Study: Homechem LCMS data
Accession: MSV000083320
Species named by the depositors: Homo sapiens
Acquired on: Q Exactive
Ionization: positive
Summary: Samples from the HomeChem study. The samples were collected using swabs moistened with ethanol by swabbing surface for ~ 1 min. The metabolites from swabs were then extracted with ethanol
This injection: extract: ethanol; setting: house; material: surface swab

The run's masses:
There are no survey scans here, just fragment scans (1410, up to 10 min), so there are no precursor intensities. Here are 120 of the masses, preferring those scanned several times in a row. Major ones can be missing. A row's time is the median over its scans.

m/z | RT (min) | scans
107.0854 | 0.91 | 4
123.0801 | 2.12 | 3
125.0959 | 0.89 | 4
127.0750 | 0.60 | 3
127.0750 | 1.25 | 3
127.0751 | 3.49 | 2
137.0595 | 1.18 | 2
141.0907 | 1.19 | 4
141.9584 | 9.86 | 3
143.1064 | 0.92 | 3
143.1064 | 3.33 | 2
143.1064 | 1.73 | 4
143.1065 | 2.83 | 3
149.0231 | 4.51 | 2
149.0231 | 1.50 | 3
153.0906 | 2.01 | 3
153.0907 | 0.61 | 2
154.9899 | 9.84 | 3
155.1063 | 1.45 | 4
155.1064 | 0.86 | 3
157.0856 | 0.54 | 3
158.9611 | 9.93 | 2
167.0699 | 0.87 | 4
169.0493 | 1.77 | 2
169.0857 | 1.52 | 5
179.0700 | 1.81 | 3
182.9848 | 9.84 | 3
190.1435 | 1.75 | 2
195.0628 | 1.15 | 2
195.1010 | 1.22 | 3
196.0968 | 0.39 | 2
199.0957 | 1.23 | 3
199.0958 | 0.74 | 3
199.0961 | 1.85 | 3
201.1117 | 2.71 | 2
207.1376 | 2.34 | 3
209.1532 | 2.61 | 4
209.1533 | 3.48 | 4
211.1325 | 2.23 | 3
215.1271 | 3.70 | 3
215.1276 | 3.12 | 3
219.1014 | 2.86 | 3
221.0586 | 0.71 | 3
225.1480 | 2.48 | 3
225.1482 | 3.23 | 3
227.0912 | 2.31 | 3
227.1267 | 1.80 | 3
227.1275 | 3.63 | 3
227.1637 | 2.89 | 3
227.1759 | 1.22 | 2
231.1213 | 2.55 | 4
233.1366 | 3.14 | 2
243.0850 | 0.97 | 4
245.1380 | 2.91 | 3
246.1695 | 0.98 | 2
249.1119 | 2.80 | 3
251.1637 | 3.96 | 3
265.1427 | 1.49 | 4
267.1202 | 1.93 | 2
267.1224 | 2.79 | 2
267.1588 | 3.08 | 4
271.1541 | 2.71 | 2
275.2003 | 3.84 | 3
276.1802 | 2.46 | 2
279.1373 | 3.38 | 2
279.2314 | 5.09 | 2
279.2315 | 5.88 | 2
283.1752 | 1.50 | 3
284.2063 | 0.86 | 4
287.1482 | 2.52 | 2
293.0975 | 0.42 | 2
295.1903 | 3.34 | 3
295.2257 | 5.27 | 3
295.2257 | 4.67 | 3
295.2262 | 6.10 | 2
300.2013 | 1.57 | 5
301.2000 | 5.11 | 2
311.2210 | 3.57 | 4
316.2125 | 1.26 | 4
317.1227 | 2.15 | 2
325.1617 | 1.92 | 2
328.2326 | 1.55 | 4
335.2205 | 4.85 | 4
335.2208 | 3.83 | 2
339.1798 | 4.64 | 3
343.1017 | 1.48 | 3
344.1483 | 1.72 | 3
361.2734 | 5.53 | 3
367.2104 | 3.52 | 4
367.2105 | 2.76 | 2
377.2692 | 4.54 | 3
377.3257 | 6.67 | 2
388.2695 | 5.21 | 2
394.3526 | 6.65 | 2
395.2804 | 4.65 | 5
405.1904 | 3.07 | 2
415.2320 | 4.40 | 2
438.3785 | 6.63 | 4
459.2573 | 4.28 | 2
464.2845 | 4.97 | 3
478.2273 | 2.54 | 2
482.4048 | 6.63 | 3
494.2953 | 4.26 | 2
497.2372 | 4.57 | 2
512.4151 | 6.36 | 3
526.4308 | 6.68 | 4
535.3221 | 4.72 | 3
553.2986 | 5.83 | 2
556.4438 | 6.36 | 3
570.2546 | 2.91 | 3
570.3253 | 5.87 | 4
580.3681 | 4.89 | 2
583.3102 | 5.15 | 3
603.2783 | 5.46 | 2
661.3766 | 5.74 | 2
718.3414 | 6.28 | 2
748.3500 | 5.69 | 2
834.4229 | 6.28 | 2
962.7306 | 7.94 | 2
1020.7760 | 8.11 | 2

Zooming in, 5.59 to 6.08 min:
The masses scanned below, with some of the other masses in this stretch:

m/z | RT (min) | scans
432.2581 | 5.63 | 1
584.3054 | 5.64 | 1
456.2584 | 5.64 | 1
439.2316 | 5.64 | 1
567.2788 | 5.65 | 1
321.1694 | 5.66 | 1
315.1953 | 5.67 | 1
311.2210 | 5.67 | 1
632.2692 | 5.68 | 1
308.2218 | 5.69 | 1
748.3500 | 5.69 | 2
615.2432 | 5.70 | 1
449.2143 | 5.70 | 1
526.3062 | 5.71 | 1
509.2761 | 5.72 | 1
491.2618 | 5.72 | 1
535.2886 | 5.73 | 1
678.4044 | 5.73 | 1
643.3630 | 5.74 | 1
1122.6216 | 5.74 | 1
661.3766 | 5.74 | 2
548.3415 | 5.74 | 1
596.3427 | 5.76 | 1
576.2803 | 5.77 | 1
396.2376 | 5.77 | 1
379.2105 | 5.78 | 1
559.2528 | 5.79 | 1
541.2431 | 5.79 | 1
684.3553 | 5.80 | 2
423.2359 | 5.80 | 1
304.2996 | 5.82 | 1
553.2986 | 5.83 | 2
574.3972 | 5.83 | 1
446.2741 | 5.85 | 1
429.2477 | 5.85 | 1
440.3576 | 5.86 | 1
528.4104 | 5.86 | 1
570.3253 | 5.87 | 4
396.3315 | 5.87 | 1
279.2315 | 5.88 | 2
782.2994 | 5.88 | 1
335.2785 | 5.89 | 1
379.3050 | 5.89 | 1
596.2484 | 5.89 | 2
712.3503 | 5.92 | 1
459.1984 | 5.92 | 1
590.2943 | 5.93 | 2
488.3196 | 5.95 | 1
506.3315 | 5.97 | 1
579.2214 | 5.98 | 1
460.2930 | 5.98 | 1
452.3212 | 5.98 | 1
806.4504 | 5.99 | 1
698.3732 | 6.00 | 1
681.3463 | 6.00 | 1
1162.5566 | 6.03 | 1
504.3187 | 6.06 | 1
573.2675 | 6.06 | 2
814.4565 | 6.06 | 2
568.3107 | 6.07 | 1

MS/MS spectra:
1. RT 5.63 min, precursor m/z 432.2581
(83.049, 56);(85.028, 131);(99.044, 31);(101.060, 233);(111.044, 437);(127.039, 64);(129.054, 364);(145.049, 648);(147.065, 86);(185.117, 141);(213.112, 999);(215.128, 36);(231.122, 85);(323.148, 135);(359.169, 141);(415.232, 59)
Likely formula C21H34O8 ([M+NH4]+, ion C21H38NO8+).
Peak assignments: 415.232 = C21H35O8+ | 359.169 = C17H27O8+ | 231.122 = C11H19O5+ | 213.112 = C11H17O4+ | 185.117 = C10H17O3+ | 147.065 = C6H11O4+ | 145.049 = C6H9O4+ | 129.054 = C6H9O3+ | 127.039 = C6H7O3+ | 111.044 = C6H7O2+ | 101.060 = C5H9O2+ | 85.028 = C4H5O2+ | 83.049 = C5H7O+

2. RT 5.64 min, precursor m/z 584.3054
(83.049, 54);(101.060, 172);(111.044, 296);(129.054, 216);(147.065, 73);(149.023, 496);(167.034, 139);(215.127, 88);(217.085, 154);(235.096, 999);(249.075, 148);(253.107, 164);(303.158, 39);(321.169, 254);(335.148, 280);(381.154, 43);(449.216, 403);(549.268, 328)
Likely formula C29H42O11 ([M+NH4]+, ion C29H46NO11+).
Peak assignments: 549.268 = C29H41O10+ | 449.216 = C24H33O8+ | 381.154 = C19H25O8+ | 335.148 = C18H23O6+ | 321.169 = C18H25O5+ | 253.107 = C13H17O5+ | 249.075 = C13H13O5+ | 235.096 = C13H15O4+ | 217.085 = C13H13O3+ | 215.127 = C11H19O4+ | 167.034 = C8H7O4+ | 149.023 = C8H5O3+ | 147.065 = C6H11O4+ | 129.054 = C6H9O3+ | 111.044 = C6H7O2+ | 101.060 = C5H9O2+ | 83.049 = C5H7O+

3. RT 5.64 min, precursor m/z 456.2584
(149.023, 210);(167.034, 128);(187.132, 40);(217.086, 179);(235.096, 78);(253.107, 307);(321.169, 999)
Likely formula C23H34O8 ([M+NH4]+, ion C23H38NO8+).
Peak assignments: 321.169 = C18H25O5+ | 253.107 = C13H17O5+ | 235.096 = C13H15O4+ | 217.086 = C13H13O3+ | 187.132 = C10H19O3+ | 167.034 = C8H7O4+ | 149.023 = C8H5O3+

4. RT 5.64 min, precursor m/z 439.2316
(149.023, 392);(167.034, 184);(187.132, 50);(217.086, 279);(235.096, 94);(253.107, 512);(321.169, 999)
Comes out with scan 3, and the two masses fit one molecule, C23H34O8, as [M+NH4]+ there and [M+H]+ here. Without that clue: Best ion formula, uncertain: C21H36NaO8+. Another ion of the same compound would help confirm this.
Peak assignments: 321.169 = C18H25O5+ | 253.107 = C13H17O5+ | 235.096 = C13H15O4+ | 217.086 = C13H13O3+ | 187.132 = C10H19O3+ | 167.034 = C8H7O4+ | 149.023 = C8H5O3+

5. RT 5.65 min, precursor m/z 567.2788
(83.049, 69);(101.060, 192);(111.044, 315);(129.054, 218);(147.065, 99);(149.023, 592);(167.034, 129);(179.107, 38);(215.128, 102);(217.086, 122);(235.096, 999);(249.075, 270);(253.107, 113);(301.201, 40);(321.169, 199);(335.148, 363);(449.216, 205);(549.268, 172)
Comes out with scan 2, and together they fit one molecule, C29H42O11, as [M+NH4]+ there and [M+H]+ here. So this ion is probably C29H43O11+.
Peak assignments: 549.268 = C29H41O10+ | 449.216 = C24H33O8+ | 335.148 = C18H23O6+ | 321.169 = C18H25O5+ | 301.201 = C16H29O5+ | 253.107 = C13H17O5+ | 249.075 = C13H13O5+ | 235.096 = C13H15O4+ | 217.086 = C13H13O3+ | 215.128 = C11H19O4+ | 167.034 = C8H7O4+ | 149.023 = C8H5O3+ | 147.065 = C6H11O4+ | 129.054 = C6H9O3+ | 111.044 = C6H7O2+ | 101.060 = C5H9O2+ | 83.049 = C5H7O+

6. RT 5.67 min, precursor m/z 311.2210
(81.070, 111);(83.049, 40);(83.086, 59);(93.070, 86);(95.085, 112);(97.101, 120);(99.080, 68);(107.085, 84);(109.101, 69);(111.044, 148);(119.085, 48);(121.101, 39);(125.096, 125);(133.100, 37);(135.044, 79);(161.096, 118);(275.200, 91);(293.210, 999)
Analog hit: FA 18:2;O | [M+H]+ | delta +13.9793 | +O -H2. Formula C18H30O4, [M+H]+. The scaffold is a hypothesis.
Peak assignments: 293.210 = C18H29O3+ | 275.200 = C18H27O2+ | 161.096 = C11H13O+ | 133.100 = C10H13+ | 121.101 = C9H13+ | 119.085 = C9H11+ | 109.101 = C8H13+ | 107.085 = C8H11+ | 99.080 = C6H11O+ | 97.101 = C7H13+ | 95.085 = C7H11+ | 93.070 = C7H9+ | 83.086 = C6H11+ | 81.070 = C6H9+

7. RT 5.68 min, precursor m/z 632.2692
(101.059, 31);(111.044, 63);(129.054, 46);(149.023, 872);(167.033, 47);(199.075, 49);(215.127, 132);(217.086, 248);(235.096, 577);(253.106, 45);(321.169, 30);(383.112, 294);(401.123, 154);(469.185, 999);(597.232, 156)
Likely formula C32H38O12 ([M+NH4]+, ion C32H42NO12+).
Peak assignments: 597.232 = C32H37O11+ | 469.185 = C26H29O8+ | 401.123 = C21H21O8+ | 383.112 = C21H19O7+ | 253.106 = C13H17O5+ | 235.096 = C13H15O4+ | 217.086 = C13H13O3+ | 215.127 = C11H19O4+ | 199.075 = C13H11O2+ | 167.033 = C8H7O4+ | 149.023 = C8H5O3+ | 129.054 = C6H9O3+ | 111.044 = C6H7O2+

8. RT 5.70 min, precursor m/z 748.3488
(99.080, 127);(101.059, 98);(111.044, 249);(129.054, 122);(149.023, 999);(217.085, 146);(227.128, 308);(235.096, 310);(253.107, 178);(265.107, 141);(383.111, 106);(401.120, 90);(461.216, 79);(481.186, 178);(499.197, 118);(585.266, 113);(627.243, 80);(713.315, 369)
Small ions: 129.054 C6H9O3+, 111.044 C6H7O2+, 101.059 C5H9O2+, 99.080 C6H11O+.

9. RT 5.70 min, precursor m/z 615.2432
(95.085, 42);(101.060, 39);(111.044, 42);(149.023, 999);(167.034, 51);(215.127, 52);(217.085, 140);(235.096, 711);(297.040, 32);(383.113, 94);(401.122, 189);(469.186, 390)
Elutes with scan 7, and the two masses fit one molecule, C32H38O12, as [M+NH4]+ there and [M+H]+ here. The ion is then C32H39O12+.
Peak assignments: 469.186 = C26H29O8+ | 401.122 = C21H21O8+ | 383.113 = C21H19O7+ | 235.096 = C13H15O4+ | 217.085 = C13H13O3+ | 215.127 = C11H19O4+ | 167.034 = C8H7O4+ | 149.023 = C8H5O3+ | 111.044 = C6H7O2+ | 95.085 = C7H11+

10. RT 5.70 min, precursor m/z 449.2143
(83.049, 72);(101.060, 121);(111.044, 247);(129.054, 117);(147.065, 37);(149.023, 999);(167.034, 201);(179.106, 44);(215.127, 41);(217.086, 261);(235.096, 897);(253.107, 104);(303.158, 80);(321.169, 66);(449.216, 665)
Best ion formula, uncertain: C24H33O8+.
Peak assignments: 449.216 = C24H33O8+ precursor | 321.169 = C18H25O5+ | 303.158 = C18H23O4+ | 253.107 = C13H17O5+ | 235.096 = C13H15O4+ | 217.086 = C13H13O3+ | 215.127 = C11H19O4+ | 179.106 = C11H15O2+ | 167.034 = C8H7O4+ | 149.023 = C8H5O3+ | 129.054 = C6H9O3+ | 111.044 = C6H7O2+ | 101.060 = C5H9O2+ | 83.049 = C5H7O+

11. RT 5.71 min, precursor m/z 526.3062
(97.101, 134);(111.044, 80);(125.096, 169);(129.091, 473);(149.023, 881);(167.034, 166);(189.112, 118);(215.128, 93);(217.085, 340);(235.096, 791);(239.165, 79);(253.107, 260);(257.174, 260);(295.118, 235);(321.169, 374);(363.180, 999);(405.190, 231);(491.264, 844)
Small ions: 129.091 C7H13O2+, 125.096 C8H13O+, 111.044 C6H7O2+, 97.101 C7H13+.

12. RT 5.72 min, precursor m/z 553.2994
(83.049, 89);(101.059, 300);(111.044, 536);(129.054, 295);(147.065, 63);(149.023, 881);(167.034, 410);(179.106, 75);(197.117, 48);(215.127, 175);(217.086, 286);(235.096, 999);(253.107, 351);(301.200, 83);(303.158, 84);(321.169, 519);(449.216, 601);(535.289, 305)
Ion formula C29H45O10+; adduct and structure open.
Peak assignments: 535.289 = C29H43O9+ | 449.216 = C24H33O8+ | 321.169 = C18H25O5+ | 303.158 = C18H23O4+ | 301.200 = C16H29O5+ | 253.107 = C13H17O5+ | 235.096 = C13H15O4+ | 217.086 = C13H13O3+ | 215.127 = C11H19O4+ | 197.117 = C11H17O3+ | 179.106 = C11H15O2+ | 167.034 = C8H7O4+ | 149.023 = C8H5O3+ | 147.065 = C6H11O4+ | 129.054 = C6H9O3+ | 111.044 = C6H7O2+ | 101.059 = C5H9O2+ | 83.049 = C5H7O+

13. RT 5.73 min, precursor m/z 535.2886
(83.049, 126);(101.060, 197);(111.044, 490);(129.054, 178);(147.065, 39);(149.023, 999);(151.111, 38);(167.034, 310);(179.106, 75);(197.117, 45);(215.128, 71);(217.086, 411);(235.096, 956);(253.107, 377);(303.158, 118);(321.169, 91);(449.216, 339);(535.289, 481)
Ion formula C29H43O9+; adduct and structure open. Another ion of the same compound would help confirm this.
Peak assignments: 535.289 = C29H43O9+ precursor | 449.216 = C24H33O8+ | 321.169 = C18H25O5+ | 303.158 = C18H23O4+ | 253.107 = C13H17O5+ | 235.096 = C13H15O4+ | 217.086 = C13H13O3+ | 215.128 = C11H19O4+ | 197.117 = C11H17O3+ | 179.106 = C11H15O2+ | 167.034 = C8H7O4+ | 149.023 = C8H5O3+ | 129.054 = C6H9O3+ | 111.044 = C6H7O2+ | 101.060 = C5H9O2+ | 83.049 = C5H7O+

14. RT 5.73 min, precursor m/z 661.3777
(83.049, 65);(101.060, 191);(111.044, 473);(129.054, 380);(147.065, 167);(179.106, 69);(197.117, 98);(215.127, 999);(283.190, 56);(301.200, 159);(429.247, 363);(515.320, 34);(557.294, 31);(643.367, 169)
Ion formula C33H57O13+; adduct and structure open. Another ion of the same compound would help confirm this.
Peak assignments: 643.367 = C33H55O12+ | 429.247 = C22H37O8+ | 301.200 = C16H29O5+ | 283.190 = C16H27O4+ | 215.127 = C11H19O4+ | 197.117 = C11H17O3+ | 179.106 = C11H15O2+ | 147.065 = C6H11O4+ | 129.054 = C6H9O3+ | 111.044 = C6H7O2+ | 101.060 = C5H9O2+ | 83.049 = C5H7O+

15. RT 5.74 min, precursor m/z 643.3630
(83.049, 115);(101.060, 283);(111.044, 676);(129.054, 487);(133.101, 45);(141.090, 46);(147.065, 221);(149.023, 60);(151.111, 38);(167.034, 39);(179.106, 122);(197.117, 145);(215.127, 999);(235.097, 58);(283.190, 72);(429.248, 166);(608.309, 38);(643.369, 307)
Ranked ion formulas (unconfirmed): C40H51O7+ 0.46. Small ions: 147.065 C6H11O4+, 129.054 C6H9O3+, 111.044 C6H7O2+, 101.060 C5H9O2+, 83.049 C5H7O+.

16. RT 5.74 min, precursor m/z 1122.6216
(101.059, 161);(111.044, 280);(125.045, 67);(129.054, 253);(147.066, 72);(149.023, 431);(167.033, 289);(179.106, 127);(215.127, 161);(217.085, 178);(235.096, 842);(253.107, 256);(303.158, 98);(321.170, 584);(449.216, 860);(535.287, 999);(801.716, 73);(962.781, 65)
Small ions: 147.066 C7H7N4+, 129.054 C6H9O3+, 111.044 C6H7O2+, 101.059 C5H9O2+.

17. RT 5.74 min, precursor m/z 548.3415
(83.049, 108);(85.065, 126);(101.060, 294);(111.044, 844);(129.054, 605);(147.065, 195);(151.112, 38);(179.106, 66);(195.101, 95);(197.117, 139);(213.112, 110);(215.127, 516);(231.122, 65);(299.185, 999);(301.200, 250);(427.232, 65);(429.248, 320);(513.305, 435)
Likely formula C27H46O10 ([M+NH4]+, ion C27H50NO10+).
Peak assignments: 513.305 = C27H45O9+ | 429.248 = C22H37O8+ | 301.200 = C16H29O5+ | 299.185 = C16H27O5+ | 231.122 = C11H19O5+ | 215.127 = C11H19O4+ | 213.112 = C11H17O4+ | 197.117 = C11H17O3+ | 195.101 = C11H15O3+ | 179.106 = C11H15O2+ | 147.065 = C6H11O4+ | 129.054 = C6H9O3+ | 111.044 = C6H7O2+ | 101.060 = C5H9O2+ | 85.065 = C5H9O+ | 83.049 = C5H7O+

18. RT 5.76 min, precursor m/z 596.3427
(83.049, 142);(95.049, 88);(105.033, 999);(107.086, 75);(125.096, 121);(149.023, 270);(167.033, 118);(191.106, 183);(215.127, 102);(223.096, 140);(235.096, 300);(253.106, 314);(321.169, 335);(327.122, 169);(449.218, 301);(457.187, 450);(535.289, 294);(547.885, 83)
Small ions: 125.096 C8H13O+, 107.086 C8H11+, 95.049 C6H7O+, 83.049 C5H7O+.

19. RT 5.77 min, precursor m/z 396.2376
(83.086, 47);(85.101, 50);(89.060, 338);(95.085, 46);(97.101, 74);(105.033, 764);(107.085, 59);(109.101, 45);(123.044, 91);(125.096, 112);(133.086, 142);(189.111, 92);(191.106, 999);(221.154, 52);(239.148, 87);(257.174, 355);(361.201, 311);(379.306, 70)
Likely formula C21H30O6 ([M+NH4]+, ion C21H34NO6+).
Peak assignments: 361.201 = C21H29O5+ | 257.174 = C14H25O4+ | 239.148 = C10H23O6+ | 221.154 = C14H21O2+ | 191.106 = C12H15O2+ | 189.111 = C9H17O4+ | 125.096 = C8H13O+ | 123.044 = C7H7O2+ | 109.101 = C8H13+ | 107.085 = C8H11+ | 105.033 = C7H5O+ | 97.101 = C7H13+ | 95.085 = C7H11+ | 85.101 = C6H13+ | 83.086 = C6H11+
Chance of each structure for C21H30O6 [M+NH4]+: 18% CC(C)(COC(=O)CCCCCCCC(=O)O)COC(=O)c1ccccc1 (in silico) | 82% none of these

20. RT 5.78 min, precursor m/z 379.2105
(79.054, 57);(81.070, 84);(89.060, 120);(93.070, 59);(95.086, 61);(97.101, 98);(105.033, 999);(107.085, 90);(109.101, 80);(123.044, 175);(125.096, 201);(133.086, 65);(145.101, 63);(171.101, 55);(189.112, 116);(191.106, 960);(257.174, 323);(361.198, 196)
Appears at about the same time as scan 19, and the two masses fit one molecule, C21H30O6, as [M+NH4]+ there and [M+H]+ here. So this ion is probably C21H31O6+.
Peak assignments: 257.174 = C14H25O4+ | 191.106 = C12H15O2+ | 189.112 = C9H17O4+ | 171.101 = C9H15O3+ | 145.101 = C11H13+ | 125.096 = C8H13O+ | 123.044 = C7H7O2+ | 109.101 = C8H13+ | 107.085 = C8H11+ | 105.033 = C7H5O+ | 97.101 = C7H13+ | 95.086 = C7H11+ | 93.070 = C7H9+ | 81.070 = C6H9+ | 79.054 = C6H7+

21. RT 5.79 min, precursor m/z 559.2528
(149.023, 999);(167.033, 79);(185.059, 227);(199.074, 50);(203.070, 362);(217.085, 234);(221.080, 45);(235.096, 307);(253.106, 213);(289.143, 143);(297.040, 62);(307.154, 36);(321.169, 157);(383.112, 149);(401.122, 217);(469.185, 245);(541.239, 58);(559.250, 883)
Formula only (level 4): ion C30H39O10+; adduct uncertain.
Peak assignments: 559.250 = C30H39O10+ precursor | 469.185 = C26H29O8+ | 401.122 = C21H21O8+ | 383.112 = C21H19O7+ | 321.169 = C18H25O5+ | 297.040 = C16H9O6+ | 289.143 = C17H21O4+ | 253.106 = C13H17O5+ | 235.096 = C13H15O4+ | 221.080 = C12H13O4+ | 217.085 = C13H13O3+ | 203.070 = C12H11O3+ | 199.074 = C13H11O2+ | 185.059 = C12H9O2+ | 167.033 = C8H7O4+ | 149.023 = C8H5O3+

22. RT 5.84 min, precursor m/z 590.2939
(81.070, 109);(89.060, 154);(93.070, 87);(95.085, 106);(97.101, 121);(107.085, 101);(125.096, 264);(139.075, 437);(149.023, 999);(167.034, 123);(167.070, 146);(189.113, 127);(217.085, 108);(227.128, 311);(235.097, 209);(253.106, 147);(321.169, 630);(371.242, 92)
Likely formula C31H40O10 ([M+NH4]+, ion C31H44NO10+). This scan alone may not settle the call.
Peak assignments: 371.242 = C20H35O6+ | 321.169 = C18H25O5+ | 253.106 = C13H17O5+ | 235.097 = C13H15O4+ | 227.128 = C12H19O4+ | 217.085 = C13H13O3+ | 167.070 = C9H11O3+ | 167.034 = C8H7O4+ | 149.023 = C8H5O3+ | 139.075 = C8H11O2+ | 125.096 = C8H13O+ | 107.085 = C8H11+ | 97.101 = C7H13+ | 95.085 = C7H11+ | 93.070 = C7H9+ | 89.060 = C4H9O2+ | 81.070 = C6H9+
Chance of each structure for C31H40O10 [M+NH4]+: 11% CC(C)(CO)COC(=O)c1ccc(C(=O)OCC(C)(C)COC(=O)c2ccc(C(=O)OCC(C)(C)CO)cc2)cc1 (in silico) | 89% none of these

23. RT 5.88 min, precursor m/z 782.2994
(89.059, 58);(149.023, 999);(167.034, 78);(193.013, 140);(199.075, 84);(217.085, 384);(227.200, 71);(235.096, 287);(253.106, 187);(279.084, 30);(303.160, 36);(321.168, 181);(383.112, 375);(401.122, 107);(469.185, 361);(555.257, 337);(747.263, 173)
Mass differences fit H2O + NH3 to 747.263. Small ions: 89.059 C4H9O2+.

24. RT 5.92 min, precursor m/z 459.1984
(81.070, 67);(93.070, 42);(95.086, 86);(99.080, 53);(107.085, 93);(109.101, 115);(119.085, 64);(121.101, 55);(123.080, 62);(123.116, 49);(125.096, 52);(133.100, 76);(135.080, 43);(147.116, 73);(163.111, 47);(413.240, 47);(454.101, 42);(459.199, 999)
Likely formula C23H32O8 ([M+Na]+, ion C23H32NaO8+). Another ion of the same compound would help confirm this.
Peak assignments: 459.199 = C23H32NaO8+ precursor | 163.111 = C11H15O+ | 147.116 = C11H15+ | 135.080 = C9H11O+ | 133.100 = C10H13+ | 125.096 = C8H13O+ | 123.116 = C9H15+ | 123.080 = C8H11O+ | 121.101 = C9H13+ | 119.085 = C9H11+ | 109.101 = C8H13+ | 107.085 = C8H11+ | 99.080 = C6H11O+ | 95.086 = C7H11+ | 93.070 = C7H9+ | 81.070 = C6H9+

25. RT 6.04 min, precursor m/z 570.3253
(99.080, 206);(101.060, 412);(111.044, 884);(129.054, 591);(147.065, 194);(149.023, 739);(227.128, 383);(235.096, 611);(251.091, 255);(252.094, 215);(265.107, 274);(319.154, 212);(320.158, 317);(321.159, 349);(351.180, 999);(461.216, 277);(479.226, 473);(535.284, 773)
Small ions: 147.065 C6H11O4+, 129.054 C6H9O3+, 111.044 C6H7O2+, 101.060 C5H9O2+, 99.080 C6H11O+.

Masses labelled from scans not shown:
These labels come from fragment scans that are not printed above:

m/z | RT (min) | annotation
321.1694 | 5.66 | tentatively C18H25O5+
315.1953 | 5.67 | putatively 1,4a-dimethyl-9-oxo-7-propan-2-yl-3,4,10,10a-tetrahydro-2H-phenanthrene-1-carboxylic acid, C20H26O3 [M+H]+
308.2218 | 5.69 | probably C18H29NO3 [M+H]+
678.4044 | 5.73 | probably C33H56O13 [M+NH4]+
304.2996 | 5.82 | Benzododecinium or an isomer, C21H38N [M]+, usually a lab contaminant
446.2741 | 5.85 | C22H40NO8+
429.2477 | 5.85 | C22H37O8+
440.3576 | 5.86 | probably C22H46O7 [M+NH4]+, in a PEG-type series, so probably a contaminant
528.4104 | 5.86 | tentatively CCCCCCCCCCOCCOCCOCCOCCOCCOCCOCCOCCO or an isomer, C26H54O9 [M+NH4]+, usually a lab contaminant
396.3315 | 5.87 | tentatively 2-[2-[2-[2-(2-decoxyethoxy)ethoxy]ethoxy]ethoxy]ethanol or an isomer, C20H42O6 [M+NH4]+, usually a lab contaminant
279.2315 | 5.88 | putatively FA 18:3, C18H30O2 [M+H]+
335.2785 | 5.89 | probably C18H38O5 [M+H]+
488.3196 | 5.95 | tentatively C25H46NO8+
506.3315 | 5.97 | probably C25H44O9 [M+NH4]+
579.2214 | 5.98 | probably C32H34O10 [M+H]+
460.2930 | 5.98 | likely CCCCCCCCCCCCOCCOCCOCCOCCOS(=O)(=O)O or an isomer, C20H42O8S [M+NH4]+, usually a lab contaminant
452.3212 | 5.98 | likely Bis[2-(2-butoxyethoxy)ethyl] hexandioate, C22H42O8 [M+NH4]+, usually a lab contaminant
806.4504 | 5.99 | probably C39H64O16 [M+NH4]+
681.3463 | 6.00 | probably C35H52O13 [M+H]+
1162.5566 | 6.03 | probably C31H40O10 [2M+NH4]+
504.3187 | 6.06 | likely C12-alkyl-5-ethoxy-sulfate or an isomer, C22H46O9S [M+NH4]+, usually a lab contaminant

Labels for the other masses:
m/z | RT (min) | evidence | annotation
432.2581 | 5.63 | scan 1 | probably C21H34O8 [M+NH4]+
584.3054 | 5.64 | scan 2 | probably C29H42O11 [M+NH4]+
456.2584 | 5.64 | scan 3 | probably C23H34O8 [M+NH4]+
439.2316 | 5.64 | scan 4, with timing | tentatively C21H36NaO8+, though it may just be [M+H]+ of the molecule that gives 456.2584 (C23H34O8)
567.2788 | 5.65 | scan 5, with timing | probably [M+H]+ of the molecule that gives 584.3054 (C29H42O11)
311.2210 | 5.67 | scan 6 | probably C18H30O4 [M+H]+
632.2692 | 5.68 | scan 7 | probably C32H38O12 [M+NH4]+
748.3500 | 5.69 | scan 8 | unlabelled
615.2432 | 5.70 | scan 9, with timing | probably [M+H]+ of the molecule that gives 632.2692 (C32H38O12)
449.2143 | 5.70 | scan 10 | tentatively C24H33O8+
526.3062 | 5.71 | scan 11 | unlabelled
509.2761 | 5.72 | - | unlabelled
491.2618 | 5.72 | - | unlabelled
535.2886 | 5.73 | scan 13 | probably C29H43O9+
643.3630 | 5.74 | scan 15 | unlabelled
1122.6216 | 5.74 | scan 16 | unlabelled
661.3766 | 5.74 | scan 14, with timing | probably [M+H]+ of the molecule that gives 678.4044 (C33H56O13)
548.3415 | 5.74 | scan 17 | probably C27H46O10 [M+NH4]+
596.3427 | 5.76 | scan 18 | unlabelled
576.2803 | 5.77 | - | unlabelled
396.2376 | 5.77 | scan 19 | probably C21H30O6 [M+NH4]+
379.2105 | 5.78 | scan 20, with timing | probably [M+H]+ of the molecule that gives 396.2376 (C21H30O6)
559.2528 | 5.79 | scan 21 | C30H39O10+
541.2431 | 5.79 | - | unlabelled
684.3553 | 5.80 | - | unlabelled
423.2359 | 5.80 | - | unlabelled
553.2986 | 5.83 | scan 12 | C29H45O10+
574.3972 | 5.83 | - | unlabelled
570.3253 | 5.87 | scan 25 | unlabelled
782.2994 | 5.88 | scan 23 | unlabelled
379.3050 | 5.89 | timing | probably [M+H]+ of the molecule that gives 396.3315 (C20H42O6), usually a lab contaminant
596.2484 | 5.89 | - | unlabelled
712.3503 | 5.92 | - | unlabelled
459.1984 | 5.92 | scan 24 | probably C23H32O8 [M+Na]+
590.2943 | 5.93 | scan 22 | probably C31H40O10 [M+NH4]+
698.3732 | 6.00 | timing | probably [M+NH4]+ of the molecule that gives 681.3463 (C35H52O13)
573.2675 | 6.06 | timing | probably [M+H]+ of the molecule that gives 1162.5566 (C31H40O10)
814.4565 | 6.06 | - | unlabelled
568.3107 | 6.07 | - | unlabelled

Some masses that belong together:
- At 5.64 min, 2 masses probably come from one molecule, C29H42O11: 584.3054 [M+NH4]+ and 567.2788 [M+H]+.
- At 5.68 min, 2 masses probably come from one molecule, C32H38O12: 632.2692 [M+NH4]+ and 615.2432 [M+H]+.
- At 5.73 min, 2 masses probably come from one molecule, C33H56O13: 678.4044 [M+NH4]+ and 661.3766 [M+H]+.
- At 5.77 min, 2 masses probably come from one molecule, C21H30O6: 396.2376 [M+NH4]+ and 379.2105 [M+H]+.
- At 5.87 min, 2 masses probably come from one molecule, tentatively 2-[2-[2-[2-(2-decoxyethoxy)ethoxy]ethoxy]ethoxy]ethanol or an isomer (C20H42O6), usually a lab contaminant: 396.3315 [M+NH4]+ and 379.3050 [M+H]+.
- At 6.00 min, 2 masses probably come from one molecule, C35H52O13: 681.3463 [M+H]+ and 698.3732 [M+NH4]+.
- At 6.03 min, 2 masses probably come from one molecule, C31H40O10: 1162.5566 [2M+NH4]+ and 573.2675 [M+H]+.